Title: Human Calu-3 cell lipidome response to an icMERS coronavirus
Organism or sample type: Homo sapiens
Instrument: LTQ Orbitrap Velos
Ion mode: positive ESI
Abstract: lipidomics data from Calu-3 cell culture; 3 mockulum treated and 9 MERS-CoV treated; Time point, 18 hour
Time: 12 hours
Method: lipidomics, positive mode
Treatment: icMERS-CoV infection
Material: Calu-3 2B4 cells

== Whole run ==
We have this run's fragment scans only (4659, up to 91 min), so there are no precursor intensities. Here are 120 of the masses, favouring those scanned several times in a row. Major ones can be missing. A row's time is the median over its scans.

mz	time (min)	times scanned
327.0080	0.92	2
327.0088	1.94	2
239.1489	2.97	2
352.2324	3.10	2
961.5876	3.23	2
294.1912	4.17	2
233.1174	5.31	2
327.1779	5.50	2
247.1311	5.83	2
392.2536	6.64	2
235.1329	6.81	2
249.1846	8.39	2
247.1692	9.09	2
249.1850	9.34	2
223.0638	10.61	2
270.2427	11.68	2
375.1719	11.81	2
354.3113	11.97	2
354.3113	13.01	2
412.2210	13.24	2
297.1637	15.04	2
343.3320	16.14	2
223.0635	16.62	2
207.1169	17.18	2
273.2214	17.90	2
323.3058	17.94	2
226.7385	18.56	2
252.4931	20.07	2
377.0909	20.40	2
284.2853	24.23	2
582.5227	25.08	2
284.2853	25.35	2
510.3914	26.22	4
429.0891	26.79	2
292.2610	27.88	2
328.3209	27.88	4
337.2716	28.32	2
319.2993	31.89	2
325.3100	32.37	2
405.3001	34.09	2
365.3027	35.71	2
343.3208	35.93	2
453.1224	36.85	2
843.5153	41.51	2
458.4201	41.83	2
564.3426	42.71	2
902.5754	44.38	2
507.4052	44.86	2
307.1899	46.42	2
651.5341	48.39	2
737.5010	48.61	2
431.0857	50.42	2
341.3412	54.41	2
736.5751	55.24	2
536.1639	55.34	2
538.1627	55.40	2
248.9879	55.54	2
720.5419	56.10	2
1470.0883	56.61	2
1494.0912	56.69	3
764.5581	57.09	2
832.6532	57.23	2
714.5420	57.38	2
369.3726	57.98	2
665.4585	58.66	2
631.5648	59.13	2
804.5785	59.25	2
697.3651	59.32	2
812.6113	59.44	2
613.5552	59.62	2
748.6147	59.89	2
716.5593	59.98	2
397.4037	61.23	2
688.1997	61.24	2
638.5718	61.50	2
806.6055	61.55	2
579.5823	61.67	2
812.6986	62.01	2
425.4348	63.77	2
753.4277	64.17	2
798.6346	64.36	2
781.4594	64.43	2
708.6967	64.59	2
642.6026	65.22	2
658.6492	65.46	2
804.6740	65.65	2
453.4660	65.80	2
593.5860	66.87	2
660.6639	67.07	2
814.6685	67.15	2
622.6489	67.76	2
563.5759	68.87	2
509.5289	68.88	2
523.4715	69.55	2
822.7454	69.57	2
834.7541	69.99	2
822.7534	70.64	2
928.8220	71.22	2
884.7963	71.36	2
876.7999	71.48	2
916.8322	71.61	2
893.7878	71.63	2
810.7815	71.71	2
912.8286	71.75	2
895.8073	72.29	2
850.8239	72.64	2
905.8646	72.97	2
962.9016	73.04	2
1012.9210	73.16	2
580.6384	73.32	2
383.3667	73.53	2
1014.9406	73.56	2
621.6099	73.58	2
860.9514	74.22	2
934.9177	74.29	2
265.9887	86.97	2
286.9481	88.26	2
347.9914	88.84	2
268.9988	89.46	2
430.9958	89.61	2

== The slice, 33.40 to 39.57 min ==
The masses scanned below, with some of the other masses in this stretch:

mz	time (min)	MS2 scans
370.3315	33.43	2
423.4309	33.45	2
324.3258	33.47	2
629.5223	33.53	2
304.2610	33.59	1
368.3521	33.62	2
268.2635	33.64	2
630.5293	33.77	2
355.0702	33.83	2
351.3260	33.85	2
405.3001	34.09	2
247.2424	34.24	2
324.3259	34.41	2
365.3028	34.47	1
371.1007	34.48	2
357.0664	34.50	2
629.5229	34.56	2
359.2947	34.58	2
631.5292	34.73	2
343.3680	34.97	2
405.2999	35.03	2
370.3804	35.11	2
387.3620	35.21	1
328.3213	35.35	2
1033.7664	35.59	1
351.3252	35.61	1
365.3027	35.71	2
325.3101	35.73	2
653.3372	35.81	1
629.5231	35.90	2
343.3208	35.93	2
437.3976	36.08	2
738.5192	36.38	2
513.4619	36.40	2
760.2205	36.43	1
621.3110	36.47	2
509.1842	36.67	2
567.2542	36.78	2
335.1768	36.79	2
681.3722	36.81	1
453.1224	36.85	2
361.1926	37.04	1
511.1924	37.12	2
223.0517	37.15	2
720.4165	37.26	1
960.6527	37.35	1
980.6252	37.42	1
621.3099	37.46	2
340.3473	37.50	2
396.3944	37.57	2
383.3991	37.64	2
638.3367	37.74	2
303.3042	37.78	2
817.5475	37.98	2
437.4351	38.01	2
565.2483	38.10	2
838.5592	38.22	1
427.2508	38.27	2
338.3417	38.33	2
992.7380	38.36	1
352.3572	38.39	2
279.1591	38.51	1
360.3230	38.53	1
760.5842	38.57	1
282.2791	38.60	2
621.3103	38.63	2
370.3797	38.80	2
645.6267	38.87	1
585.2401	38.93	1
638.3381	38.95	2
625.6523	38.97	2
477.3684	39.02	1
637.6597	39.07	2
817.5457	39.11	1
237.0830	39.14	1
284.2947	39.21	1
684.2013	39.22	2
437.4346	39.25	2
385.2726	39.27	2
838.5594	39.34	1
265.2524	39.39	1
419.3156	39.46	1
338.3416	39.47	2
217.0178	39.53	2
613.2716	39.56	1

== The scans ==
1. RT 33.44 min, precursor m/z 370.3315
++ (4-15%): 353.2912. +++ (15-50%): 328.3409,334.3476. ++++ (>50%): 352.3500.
Tentative composition C22H44NO3+. A better scan would help confirm this. Much of the strong signal is not assigned to this ion.

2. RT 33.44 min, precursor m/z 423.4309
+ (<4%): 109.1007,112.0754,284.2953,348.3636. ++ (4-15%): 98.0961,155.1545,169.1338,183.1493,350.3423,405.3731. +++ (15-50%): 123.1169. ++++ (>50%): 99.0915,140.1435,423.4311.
Tentatively N-(2,2,6,6-tetramethylpiperidin-4-yl)octadecanamide, CCCCCCCCCCCCCCCCCC(=O)NC1CC(C)(C)NC(C)(C)C1 or a related isomer (C27H54N2O, [M+H]+). Estimated probability 0.65.
Fragment ions: 423.4311 = C27H55N2O+ precursor; 350.3423 = C23H44NO+ loss of C4H11N; 183.1493 = C10H19N2O+; 169.1338 = C9H17N2O+; 155.1545 = C9H19N2+; 140.1435 = C9H18N+; 123.1169 = C9H15+; 112.0754 = C6H10NO+; 99.0915 = C5H11N2+; 98.0961 = C6H12N+

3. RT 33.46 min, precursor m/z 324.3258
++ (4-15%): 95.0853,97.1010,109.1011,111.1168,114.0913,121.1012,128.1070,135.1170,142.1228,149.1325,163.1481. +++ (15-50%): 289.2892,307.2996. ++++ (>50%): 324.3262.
The ion is C21H42NO+. Estimated probability 1.00. Class: Fatty Acyls.
Fragment ions: 324.3262 = C21H42NO+ precursor; 307.2996 = C21H39O+ loss of NH3; 289.2892 = C21H37+ loss of H2O + NH3; 163.1481 = C12H19+; 149.1325 = C11H17+; 142.1228 = C8H16NO+ loss of C13H26; 135.1170 = C10H15+; 128.1070 = C7H14NO+ loss of C14H28; 121.1012 = C9H13+; 114.0913 = C6H12NO+; 111.1168 = C8H15+; 109.1011 = C8H13+; 97.1010 = C7H13+; 95.0853 = C7H11+

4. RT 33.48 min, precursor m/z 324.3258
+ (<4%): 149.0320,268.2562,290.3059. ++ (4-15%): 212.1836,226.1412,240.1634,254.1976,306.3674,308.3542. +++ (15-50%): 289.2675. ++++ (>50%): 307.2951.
Tentative composition C21H42NO+. A better scan would help confirm this.

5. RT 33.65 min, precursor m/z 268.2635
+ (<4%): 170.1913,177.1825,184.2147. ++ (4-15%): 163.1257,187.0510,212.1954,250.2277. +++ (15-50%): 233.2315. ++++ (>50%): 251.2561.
Tentative composition C17H34NO+. A better scan would help confirm this. Much of the strong signal is not assigned to this ion.

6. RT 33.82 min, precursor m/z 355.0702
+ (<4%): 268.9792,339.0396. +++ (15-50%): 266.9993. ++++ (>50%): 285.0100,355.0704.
Likely siloxane background ion. Estimated probability 0.95.

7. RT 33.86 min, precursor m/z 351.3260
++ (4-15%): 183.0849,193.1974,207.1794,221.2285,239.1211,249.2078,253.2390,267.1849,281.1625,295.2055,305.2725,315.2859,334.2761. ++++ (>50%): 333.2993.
The ion is C23H43O2+. A better scan would help confirm this. Much of the strong signal is not assigned to this ion.

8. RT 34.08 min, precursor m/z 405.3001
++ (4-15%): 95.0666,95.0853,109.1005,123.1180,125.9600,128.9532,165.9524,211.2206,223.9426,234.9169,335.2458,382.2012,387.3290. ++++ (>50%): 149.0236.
Tentative composition C25H41O4+. Estimated probability 0.73. Class: Benzene and substituted derivatives. A better scan would help confirm this.
Fragment ions: 149.0236 = C8H5O3+; 109.1005 = C8H13+; 95.0853 = C7H11+

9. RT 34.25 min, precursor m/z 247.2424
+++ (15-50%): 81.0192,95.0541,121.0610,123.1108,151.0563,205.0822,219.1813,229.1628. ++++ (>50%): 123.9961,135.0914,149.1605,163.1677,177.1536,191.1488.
The ion is C18H31+. A better scan would help confirm this. Much of the strong signal is not assigned to this ion.

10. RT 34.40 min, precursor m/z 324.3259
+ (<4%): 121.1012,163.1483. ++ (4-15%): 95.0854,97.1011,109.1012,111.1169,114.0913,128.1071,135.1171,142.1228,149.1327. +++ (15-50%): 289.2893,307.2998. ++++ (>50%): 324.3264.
C21H42NO+; most likely C21H41NO as [M+H]+. No structure assigned. Estimated probability 0.94. Class: Fatty Acyls.
Fragment ions: 324.3264 = C21H42NO+ precursor; 307.2998 = C21H39O+ loss of NH3; 289.2893 = C21H37+ loss of H2O + NH3; 163.1483 = C12H19+; 149.1327 = C11H17+; 142.1228 = C8H16NO+ loss of C13H26; 135.1171 = C10H15+; 128.1071 = C7H14NO+ loss of C14H28; 121.1012 = C9H13+; 114.0913 = C6H12NO+; 111.1169 = C8H15+; 109.1012 = C8H13+; 97.1011 = C7H13+; 95.0854 = C7H11+

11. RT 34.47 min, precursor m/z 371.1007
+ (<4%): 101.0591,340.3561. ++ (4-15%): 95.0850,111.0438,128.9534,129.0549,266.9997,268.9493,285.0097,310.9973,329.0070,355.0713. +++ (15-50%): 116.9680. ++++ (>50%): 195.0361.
Low-mass fragments fit 129.0549 C6H9O3+, 95.0850 C7H11+.

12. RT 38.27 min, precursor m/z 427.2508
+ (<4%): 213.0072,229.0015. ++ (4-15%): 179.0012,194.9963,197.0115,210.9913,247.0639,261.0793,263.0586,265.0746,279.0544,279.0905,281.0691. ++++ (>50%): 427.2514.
No annotation.

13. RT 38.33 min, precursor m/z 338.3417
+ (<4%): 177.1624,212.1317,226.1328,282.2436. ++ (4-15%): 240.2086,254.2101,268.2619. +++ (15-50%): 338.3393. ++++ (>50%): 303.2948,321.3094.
The ion is C22H44NO+. A better scan would help confirm this. Much of the strong signal is not assigned to this ion.

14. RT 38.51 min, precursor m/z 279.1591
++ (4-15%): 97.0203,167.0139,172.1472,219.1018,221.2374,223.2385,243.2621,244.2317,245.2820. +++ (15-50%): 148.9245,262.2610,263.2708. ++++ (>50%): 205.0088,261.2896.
The ion is C16H23O4+. A better scan would help confirm this. Much of the strong signal is not assigned to this ion.

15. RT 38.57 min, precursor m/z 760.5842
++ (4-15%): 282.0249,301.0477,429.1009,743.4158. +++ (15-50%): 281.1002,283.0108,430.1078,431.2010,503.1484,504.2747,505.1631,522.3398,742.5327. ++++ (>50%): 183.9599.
Tentative composition C42H83NO8P+. Much of the strong signal is not assigned to this ion.

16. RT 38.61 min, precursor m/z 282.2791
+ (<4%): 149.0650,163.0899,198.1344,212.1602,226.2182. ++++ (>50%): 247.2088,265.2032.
Tentative composition C18H36NO+. Much of the strong signal is not assigned to this ion.

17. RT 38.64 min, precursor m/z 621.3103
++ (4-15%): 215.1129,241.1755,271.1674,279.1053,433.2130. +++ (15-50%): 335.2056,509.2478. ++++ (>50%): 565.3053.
The ion is C33H51O7P2+. A better scan would help confirm this.

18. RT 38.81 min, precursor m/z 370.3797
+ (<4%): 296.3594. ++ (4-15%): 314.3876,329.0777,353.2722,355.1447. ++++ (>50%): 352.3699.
Precursor loses H2O to 352.3699. Candidate ion formulas, none certain: C22H48N3O+, score 0.12.

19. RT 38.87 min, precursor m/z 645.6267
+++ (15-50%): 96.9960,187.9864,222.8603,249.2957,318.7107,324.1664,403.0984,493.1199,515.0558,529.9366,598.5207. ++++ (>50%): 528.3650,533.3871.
Tentative composition C40H82N2NaO2+. Another ion of the same compound would help confirm this.

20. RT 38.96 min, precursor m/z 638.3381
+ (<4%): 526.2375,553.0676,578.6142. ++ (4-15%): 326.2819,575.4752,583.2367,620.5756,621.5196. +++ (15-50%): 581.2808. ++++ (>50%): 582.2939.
Candidate ion formulas, none certain: C29H52NO14+, score 0.35.

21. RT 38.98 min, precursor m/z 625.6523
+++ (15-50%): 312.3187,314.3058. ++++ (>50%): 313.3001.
Tentative composition C40H83N2O2+. What was isolated is the M+2 isotope of that ion.

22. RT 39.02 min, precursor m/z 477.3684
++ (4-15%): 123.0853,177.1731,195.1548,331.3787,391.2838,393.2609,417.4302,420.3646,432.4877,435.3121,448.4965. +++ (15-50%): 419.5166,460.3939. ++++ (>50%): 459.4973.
Tentative composition C28H49N2O4+. A better scan would help confirm this.

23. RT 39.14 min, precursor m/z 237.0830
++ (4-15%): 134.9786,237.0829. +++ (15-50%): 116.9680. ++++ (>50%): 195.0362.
Likely inorganic or metal-containing ion. Estimated probability 0.93.

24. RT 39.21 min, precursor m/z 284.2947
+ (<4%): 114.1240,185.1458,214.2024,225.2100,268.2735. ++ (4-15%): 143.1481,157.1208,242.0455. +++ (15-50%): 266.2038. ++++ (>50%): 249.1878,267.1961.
Tentative composition C18H38NO+.

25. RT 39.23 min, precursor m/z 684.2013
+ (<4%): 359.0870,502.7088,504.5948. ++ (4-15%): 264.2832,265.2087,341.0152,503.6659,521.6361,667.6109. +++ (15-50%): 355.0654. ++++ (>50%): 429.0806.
Likely siloxane background ion. A better scan would help confirm this. Estimated probability 0.93.

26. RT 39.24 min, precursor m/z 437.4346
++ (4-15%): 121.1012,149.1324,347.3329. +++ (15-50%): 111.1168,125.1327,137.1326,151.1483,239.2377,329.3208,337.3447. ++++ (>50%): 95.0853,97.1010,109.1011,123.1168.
C29H57O2+; most likely C29H56O2 as [M+H]+. No structure assigned. Estimated probability 0.83.
Fragment ions: 239.2377 = C16H31O+ loss of C13H26O; 151.1483 = C11H19+; 149.1324 = C11H17+; 137.1326 = C10H17+; 125.1327 = C9H17+; 123.1168 = C9H15+; 121.1012 = C9H13+; 111.1168 = C8H15+; 109.1011 = C8H13+; 97.1010 = C7H13+; 95.0853 = C7H11+

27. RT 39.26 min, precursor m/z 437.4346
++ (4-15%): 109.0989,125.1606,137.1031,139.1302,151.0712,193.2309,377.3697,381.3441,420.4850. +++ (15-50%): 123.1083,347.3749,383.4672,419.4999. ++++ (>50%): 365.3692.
The ion is C29H57O2+. A better scan would help confirm this. Much of the strong signal is not assigned to this ion.

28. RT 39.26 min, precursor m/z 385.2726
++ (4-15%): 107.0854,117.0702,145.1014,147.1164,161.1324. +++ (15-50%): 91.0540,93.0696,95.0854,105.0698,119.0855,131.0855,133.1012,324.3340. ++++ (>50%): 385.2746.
Tentative composition C25H37O3+. Estimated probability 0.77.
Fragment ions: 385.2746 = C25H37O3+ precursor; 161.1324 = C12H17+; 147.1164 = C11H15+; 145.1014 = C11H13+; 133.1012 = C10H13+; 131.0855 = C10H11+; 119.0855 = C9H11+; 117.0702 = C9H9+; 107.0854 = C8H11+; 105.0698 = C8H9+; 95.0854 = C7H11+; 93.0696 = C7H9+; 91.0540 = C7H7+

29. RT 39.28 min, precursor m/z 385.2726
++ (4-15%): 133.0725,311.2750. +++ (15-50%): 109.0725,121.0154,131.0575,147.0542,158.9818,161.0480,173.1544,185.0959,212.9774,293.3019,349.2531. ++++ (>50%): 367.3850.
Tentative composition C25H37O3+. A better scan would help confirm this. Much of the strong signal is not assigned to this ion.

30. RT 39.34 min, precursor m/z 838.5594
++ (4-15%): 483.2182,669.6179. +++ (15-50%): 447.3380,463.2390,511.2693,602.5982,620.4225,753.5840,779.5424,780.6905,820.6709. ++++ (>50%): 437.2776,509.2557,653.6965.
Tentative composition C46H81NO10P+. Estimated probability 0.74. Class: Glycerophospholipids.
Fragment ions: 669.6179 = C45H81O3+ loss of CNO7P; 620.4225 = C36H61O6P+•; 509.2557 = C26H40NO7P+•; 437.2776 = C24H39NO6+•

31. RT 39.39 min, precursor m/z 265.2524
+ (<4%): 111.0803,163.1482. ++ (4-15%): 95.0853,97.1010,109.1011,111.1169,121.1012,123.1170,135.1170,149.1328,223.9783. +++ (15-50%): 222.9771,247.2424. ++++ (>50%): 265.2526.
The ion is C18H33O+. Estimated probability 1.00. Class: Fatty Acyls.
Fragment ions: 265.2526 = C18H33O+ precursor; 247.2424 = C18H31+ loss of H2O; 163.1482 = C12H19+ loss of C6H14O; 149.1328 = C11H17+ loss of C7H16O; 135.1170 = C10H15+ loss of C8H18O; 123.1170 = C9H15+ loss of C9H18O; 121.1012 = C9H13+ loss of C9H20O; 111.1169 = C8H15+ loss of C10H18O; 111.0803 = C7H11O+ loss of C11H22; 109.1011 = C8H13+ loss of C10H20O; 97.1010 = C7H13+ loss of C11H20O; 95.0853 = C7H11+ loss of C11H22O

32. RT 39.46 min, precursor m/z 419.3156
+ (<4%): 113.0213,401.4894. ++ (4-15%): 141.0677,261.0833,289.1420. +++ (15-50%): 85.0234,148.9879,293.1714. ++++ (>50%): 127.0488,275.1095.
Tentative composition C26H43O4+. A better scan would help confirm this. Much of the strong signal is not assigned to this ion.

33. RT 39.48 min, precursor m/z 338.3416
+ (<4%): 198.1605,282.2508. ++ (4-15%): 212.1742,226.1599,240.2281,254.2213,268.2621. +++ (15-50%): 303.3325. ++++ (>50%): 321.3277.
The ion is C22H44NO+. A better scan would help confirm this. Much of the strong signal is not assigned to this ion.

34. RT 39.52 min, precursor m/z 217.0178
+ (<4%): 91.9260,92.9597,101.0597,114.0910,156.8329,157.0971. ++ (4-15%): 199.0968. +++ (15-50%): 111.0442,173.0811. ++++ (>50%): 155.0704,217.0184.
Low-mass fragments fit 111.0442 C6H7O2+.

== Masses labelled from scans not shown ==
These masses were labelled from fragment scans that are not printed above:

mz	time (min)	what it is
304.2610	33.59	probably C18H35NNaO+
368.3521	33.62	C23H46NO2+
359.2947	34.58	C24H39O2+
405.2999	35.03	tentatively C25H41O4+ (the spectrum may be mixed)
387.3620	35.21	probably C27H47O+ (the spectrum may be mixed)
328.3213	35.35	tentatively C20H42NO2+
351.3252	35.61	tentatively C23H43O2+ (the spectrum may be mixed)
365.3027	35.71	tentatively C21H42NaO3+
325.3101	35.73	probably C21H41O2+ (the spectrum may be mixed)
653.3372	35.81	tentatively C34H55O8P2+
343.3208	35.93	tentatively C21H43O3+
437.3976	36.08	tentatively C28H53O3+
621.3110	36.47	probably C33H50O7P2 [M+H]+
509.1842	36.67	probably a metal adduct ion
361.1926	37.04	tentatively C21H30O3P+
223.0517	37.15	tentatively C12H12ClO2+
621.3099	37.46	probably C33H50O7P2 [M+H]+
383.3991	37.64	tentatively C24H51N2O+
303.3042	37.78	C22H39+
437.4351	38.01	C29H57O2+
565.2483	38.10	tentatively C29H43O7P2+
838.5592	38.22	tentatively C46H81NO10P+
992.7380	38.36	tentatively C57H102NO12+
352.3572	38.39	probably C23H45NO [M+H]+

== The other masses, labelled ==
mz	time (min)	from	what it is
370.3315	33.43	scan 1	tentatively C22H44NO3+ (the spectrum may be mixed)
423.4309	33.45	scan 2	tentatively N-(2,2,6,6-tetramethylpiperidin-4-yl)octadecanamide or an isomer, C27H54N2O [M+H]+, usually a lab contaminant
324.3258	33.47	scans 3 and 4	C21H42NO+
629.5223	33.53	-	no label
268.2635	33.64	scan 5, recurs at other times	tentatively C17H34NO+ (the spectrum may be mixed) (perhaps background, or a peak's tail)
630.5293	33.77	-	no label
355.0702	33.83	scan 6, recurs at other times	probably a siloxane background ion (perhaps background, or a peak's tail)
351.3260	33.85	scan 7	probably C23H43O2+ (the spectrum may be mixed)
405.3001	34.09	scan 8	tentatively C25H41O4+
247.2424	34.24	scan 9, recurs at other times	probably C18H31+ (the spectrum may be mixed) (perhaps background, or a peak's tail)
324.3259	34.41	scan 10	probably C21H41NO [M+H]+
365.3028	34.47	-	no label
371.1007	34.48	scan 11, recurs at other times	no label (perhaps background, or a peak's tail)
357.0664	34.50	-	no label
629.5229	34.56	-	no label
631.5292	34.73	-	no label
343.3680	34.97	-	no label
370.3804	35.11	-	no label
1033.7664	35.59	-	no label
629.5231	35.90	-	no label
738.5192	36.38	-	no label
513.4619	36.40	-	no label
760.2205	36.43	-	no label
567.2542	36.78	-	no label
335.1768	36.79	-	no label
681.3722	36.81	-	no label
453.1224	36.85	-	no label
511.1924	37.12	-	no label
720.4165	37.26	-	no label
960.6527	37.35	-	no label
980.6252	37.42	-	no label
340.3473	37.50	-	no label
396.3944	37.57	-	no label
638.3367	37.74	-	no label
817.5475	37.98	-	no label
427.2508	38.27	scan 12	no label
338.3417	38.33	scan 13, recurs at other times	probably C22H44NO+ (the spectrum may be mixed) (perhaps background, or a peak's tail)
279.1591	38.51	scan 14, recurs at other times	probably C16H23O4+ (the spectrum may be mixed) (perhaps background, or a peak's tail)
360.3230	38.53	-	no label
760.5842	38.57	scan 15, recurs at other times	tentatively C42H83NO8P+ (the spectrum may be mixed) (perhaps background, or a peak's tail)
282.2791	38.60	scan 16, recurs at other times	tentatively C18H36NO+ (the spectrum may be mixed) (perhaps background, or a peak's tail)
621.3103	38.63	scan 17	probably C33H51O7P2+
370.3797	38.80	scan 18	no label
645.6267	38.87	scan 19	tentatively C40H82N2NaO2+
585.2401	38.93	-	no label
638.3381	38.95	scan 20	no label
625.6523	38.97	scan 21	perhaps an isotope peak of C40H83N2O2+
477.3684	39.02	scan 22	tentatively C28H49N2O4+
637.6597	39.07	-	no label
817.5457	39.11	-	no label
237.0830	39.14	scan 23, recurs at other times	probably an inorganic or metal-containing ion (perhaps background, or a peak's tail)
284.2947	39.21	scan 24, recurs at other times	tentatively C18H38NO+ (perhaps background, or a peak's tail)
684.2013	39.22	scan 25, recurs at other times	probably a siloxane background ion (perhaps background, or a peak's tail)
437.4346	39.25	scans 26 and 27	probably C29H56O2 [M+H]+
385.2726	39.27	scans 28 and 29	tentatively C25H37O3+
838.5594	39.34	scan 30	tentatively C46H81NO10P+
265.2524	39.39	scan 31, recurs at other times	C18H33O+ (perhaps background, or a peak's tail)
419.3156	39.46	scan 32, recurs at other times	tentatively C26H43O4+ (the spectrum may be mixed) (perhaps background, or a peak's tail)
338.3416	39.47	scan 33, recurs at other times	probably C22H44NO+ (the spectrum may be mixed) (perhaps background, or a peak's tail)
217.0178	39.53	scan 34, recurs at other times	no label (perhaps background, or a peak's tail)
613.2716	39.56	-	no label